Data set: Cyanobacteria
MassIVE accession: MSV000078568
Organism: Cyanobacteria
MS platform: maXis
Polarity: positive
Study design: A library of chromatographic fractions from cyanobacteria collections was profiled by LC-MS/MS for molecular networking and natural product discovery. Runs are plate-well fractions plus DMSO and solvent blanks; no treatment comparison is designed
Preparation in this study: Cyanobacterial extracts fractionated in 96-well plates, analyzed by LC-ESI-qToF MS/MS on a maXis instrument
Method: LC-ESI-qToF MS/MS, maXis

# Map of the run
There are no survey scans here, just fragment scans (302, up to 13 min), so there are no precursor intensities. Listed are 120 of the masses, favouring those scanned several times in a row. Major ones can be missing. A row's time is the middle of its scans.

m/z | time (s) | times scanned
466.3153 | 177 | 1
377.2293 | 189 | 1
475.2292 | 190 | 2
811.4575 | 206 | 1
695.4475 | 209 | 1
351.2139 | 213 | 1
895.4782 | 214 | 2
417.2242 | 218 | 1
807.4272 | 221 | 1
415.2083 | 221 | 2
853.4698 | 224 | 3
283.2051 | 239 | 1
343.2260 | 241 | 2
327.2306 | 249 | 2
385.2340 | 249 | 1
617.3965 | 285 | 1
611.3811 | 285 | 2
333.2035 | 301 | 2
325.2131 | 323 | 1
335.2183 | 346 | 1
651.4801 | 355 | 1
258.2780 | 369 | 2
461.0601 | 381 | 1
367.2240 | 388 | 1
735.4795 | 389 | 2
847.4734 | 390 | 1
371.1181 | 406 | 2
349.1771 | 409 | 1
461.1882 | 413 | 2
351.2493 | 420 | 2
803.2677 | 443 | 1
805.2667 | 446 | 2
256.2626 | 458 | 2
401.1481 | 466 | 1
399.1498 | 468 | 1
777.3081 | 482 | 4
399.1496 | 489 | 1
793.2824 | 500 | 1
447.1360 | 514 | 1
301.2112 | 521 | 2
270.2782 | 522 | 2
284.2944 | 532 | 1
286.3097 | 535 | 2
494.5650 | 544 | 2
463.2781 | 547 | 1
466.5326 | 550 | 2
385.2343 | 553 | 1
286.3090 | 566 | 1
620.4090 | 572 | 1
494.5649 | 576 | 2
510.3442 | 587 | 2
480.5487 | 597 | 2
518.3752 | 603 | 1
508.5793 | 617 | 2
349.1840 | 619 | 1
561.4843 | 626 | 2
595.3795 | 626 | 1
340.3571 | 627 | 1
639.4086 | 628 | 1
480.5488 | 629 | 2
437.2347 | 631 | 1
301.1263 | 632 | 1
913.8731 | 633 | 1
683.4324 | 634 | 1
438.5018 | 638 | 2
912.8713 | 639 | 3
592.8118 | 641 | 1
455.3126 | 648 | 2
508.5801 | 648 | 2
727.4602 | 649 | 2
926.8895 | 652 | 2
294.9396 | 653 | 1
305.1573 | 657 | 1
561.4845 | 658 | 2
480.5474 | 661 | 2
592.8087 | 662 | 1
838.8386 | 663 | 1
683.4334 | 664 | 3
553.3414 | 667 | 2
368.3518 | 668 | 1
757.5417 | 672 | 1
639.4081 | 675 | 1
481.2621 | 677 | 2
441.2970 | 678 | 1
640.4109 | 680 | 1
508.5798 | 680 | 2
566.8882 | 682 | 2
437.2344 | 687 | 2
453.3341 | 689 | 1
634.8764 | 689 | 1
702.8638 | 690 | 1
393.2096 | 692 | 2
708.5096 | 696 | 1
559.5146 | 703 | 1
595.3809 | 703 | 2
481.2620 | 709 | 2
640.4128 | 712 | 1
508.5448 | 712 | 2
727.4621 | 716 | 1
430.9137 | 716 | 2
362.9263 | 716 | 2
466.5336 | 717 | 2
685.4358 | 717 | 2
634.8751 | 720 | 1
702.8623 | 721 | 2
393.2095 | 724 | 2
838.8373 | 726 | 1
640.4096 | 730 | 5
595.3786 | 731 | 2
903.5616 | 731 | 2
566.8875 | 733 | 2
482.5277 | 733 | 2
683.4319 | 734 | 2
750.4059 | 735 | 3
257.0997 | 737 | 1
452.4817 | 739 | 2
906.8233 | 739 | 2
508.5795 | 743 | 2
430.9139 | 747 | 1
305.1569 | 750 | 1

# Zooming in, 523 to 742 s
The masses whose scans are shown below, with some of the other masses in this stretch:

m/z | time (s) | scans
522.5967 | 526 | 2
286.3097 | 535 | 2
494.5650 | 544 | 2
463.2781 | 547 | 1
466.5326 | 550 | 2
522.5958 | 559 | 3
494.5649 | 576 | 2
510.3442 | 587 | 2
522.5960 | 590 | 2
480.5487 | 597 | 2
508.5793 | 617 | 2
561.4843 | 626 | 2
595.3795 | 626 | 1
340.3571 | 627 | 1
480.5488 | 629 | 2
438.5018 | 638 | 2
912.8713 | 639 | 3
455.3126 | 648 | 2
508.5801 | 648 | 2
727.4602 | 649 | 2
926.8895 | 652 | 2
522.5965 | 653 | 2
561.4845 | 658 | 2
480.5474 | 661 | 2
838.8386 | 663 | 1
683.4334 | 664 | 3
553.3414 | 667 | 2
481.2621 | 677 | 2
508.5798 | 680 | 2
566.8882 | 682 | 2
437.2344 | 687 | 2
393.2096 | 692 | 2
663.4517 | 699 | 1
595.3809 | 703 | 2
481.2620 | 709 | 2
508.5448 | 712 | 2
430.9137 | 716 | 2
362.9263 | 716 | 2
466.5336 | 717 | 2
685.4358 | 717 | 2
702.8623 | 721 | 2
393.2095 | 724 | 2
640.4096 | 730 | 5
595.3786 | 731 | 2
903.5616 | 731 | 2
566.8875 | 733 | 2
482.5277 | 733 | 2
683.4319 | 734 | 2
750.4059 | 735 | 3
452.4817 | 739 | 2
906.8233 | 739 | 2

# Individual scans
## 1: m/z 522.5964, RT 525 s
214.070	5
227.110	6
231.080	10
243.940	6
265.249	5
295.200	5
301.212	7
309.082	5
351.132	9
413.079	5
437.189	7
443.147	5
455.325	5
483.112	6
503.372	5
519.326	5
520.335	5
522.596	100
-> Best ion formula, uncertain: C36H76N+.

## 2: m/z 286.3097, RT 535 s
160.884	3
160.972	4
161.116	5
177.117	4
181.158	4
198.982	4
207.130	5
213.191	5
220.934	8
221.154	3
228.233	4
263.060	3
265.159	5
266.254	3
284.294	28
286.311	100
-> Best ion formula, uncertain: C18H40NO+. This scan alone may not settle the call.

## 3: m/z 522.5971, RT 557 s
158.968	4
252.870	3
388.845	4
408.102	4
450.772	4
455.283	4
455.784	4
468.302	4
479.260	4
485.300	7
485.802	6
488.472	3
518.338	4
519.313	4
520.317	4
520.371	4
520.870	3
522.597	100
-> Best ion formula, uncertain: C36H76N+. This scan alone may not settle the call.

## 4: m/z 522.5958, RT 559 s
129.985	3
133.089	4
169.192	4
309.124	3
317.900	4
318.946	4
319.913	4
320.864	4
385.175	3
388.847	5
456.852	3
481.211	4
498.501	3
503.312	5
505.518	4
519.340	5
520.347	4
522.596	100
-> Best ion formula, uncertain: C36H76N+. This scan alone may not settle the call.

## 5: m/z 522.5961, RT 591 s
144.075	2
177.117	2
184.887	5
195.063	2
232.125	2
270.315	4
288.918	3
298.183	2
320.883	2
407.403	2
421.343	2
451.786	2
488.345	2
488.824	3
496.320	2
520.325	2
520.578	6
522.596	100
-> Best ion formula, uncertain: C36H76N+.

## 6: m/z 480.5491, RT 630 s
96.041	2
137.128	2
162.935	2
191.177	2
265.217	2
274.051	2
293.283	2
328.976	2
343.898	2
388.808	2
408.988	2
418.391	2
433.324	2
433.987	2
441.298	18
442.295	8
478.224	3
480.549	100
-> Best ion formula, uncertain: C33H70N+. This scan alone may not settle the call.

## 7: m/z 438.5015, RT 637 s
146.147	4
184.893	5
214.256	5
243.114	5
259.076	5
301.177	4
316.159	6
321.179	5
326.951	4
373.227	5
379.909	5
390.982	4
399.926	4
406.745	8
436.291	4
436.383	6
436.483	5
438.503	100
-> Best ion formula, uncertain: C30H64N+. This scan alone may not settle the call.

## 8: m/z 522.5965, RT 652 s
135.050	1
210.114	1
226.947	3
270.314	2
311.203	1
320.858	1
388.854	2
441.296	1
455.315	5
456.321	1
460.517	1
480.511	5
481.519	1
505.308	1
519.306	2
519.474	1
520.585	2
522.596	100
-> Best ion formula, uncertain: C36H76N+.

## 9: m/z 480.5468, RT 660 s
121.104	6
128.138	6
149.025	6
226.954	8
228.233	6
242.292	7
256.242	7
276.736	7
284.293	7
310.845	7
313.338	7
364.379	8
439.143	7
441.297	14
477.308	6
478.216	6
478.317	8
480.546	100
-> Best ion formula, uncertain: C33H70N+. This scan alone may not settle the call.

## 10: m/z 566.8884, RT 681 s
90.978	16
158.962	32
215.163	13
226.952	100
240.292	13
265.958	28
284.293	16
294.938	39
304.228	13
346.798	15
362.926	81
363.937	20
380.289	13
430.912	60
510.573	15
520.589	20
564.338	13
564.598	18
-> Reads as salt cluster ion. This scan alone may not settle the call.

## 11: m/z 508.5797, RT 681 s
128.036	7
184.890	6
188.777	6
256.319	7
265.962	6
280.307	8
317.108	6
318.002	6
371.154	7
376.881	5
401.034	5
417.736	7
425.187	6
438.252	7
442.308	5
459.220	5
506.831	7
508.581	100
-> Best ion formula, uncertain: C35H74N+. This scan alone may not settle the call.

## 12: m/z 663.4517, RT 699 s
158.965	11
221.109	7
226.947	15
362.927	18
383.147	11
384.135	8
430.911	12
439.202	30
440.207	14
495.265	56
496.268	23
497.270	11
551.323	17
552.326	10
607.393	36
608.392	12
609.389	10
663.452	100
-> Composition C42H64O4P+; not identified further.
Peaks:
- 439.202 C26H32O4P+
- 495.265 C30H40O4P+ (C12H24 lost)
- 551.323 C34H48O4P+ (C8H16 lost)
- 607.393 C38H56O4P+ (C4H8 lost)
- 663.452 C42H64O4P+ precursor
Chance of each structure for C42H63O4P [M+H]+:
- Tris(2,4-di-tert-butylphenyl)phosphate, CC(C)(C)c1ccc(OP(=O)(Oc2ccc(C(C)(C)C)cc2C(C)(C)C)Oc2ccc(C(C)(C)C)cc2C(C)(C)C)c(C(C)(C)C)c1 0.31
- tris(2,6-ditert-butylphenyl) phosphate, CC(C)(C)c1cccc(C(C)(C)C)c1OP(=O)(Oc1c(C(C)(C)C)cccc1C(C)(C)C)Oc1c(C(C)(C)C)cccc1C(C)(C)C 0.05
- other 0.64

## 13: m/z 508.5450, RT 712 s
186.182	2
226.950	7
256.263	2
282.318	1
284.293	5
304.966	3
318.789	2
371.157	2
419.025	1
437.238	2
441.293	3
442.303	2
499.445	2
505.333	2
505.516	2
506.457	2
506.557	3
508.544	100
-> Best ion formula, uncertain: C34H70NO+. This scan alone may not settle the call.

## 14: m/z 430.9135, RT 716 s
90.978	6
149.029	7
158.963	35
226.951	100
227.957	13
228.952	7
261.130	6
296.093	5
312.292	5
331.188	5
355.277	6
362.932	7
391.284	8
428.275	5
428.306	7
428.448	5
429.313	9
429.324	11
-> Reads as salt cluster ion.

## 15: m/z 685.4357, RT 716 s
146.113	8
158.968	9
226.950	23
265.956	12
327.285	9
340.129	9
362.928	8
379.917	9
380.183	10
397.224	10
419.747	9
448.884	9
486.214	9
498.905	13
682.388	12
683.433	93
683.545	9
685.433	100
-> Composition C42H63NaO4P+; not identified further. This ion alone may not settle the call.

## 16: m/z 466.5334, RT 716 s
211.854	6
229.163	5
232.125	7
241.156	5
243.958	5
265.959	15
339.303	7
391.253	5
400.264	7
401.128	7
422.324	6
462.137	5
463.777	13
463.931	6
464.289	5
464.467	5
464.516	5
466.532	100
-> Best ion formula, uncertain: C32H68N+. This scan alone may not settle the call.

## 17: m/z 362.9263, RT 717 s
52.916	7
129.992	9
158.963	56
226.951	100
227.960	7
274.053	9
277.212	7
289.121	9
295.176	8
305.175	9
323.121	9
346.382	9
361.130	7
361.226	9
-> Reads as salt cluster ion.

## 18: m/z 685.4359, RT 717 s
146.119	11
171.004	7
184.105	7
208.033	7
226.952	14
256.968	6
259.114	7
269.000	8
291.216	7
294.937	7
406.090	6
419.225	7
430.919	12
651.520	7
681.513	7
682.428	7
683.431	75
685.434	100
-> Composition C42H63NaO4P+; not identified further. This ion alone may not settle the call.

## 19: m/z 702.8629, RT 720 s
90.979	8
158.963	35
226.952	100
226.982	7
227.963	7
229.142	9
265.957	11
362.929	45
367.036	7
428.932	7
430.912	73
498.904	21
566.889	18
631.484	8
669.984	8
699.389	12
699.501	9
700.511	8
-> Reads as salt cluster ion. This scan alone may not settle the call.

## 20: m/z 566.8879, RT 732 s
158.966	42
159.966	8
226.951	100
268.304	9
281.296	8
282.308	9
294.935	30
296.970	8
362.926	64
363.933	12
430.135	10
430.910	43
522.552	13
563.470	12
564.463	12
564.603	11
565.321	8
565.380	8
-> Reads as salt cluster ion. This scan alone may not settle the call.

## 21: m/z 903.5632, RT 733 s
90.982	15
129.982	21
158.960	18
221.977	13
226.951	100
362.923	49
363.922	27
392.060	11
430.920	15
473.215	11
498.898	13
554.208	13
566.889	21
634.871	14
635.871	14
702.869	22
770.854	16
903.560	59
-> Best ion formula, uncertain: C55H75N4O7+. This scan alone may not settle the call. Some main peaks are unassigned, so the spectrum may be mixed.

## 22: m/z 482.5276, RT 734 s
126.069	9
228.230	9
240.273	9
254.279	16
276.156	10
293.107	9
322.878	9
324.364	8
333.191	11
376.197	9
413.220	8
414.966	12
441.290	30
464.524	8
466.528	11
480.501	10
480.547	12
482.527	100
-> Composition C32H68NO+; not identified further. This scan alone may not settle the call.

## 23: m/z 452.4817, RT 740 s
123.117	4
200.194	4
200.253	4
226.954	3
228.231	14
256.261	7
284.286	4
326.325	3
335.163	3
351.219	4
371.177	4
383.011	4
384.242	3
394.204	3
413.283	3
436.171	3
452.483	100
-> Best ion formula, uncertain: C30H62NO+. This scan alone may not settle the call.

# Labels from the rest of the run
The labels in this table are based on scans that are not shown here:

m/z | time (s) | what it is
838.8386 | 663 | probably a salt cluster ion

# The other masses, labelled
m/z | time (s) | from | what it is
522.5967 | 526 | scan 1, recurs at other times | tentatively C36H76N+ (perhaps background, or a peak's tail)
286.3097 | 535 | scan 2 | tentatively C18H40NO+
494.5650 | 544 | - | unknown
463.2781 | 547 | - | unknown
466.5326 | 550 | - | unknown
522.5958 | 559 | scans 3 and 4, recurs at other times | tentatively C36H76N+ (perhaps background, or a peak's tail)
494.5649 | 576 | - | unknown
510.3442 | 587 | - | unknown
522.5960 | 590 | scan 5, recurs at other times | tentatively C36H76N+ (perhaps background, or a peak's tail)
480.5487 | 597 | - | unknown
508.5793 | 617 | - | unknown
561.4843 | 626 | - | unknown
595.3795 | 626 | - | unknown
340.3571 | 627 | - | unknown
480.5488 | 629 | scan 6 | tentatively C33H70N+
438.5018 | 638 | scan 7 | tentatively C30H64N+
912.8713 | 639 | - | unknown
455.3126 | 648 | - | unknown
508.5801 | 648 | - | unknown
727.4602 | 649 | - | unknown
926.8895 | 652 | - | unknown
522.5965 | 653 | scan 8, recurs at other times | tentatively C36H76N+ (perhaps background, or a peak's tail)
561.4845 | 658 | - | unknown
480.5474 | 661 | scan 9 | tentatively C33H70N+
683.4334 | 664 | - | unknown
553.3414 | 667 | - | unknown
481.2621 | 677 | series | likely a PEG-type polymer or detergent, in a series with steps of C2H4O
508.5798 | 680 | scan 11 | tentatively C35H74N+
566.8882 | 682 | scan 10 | probably a salt cluster ion
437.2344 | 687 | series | likely a PEG-type polymer or detergent, in a series with steps of C2H4O
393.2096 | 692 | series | likely a PEG-type polymer or detergent, in a series with steps of C2H4O
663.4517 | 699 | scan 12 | C42H64O4P+
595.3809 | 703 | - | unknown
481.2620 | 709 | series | likely a PEG-type polymer or detergent, in a series with steps of C2H4O
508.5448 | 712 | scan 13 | tentatively C34H70NO+
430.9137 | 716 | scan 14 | probably a salt cluster ion
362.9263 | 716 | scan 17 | probably a salt cluster ion
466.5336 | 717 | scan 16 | tentatively C32H68N+
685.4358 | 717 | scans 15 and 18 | probably C42H63NaO4P+
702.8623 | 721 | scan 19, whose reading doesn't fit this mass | unknown
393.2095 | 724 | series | likely a PEG-type polymer or detergent, in a series with steps of C2H4O
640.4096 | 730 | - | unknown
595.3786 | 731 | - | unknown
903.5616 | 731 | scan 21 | tentatively C55H75N4O7+ (the spectrum may be mixed)
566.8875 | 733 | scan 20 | probably a salt cluster ion
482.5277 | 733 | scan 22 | probably C32H68NO+
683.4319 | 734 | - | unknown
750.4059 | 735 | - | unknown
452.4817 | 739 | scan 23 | tentatively C30H62NO+
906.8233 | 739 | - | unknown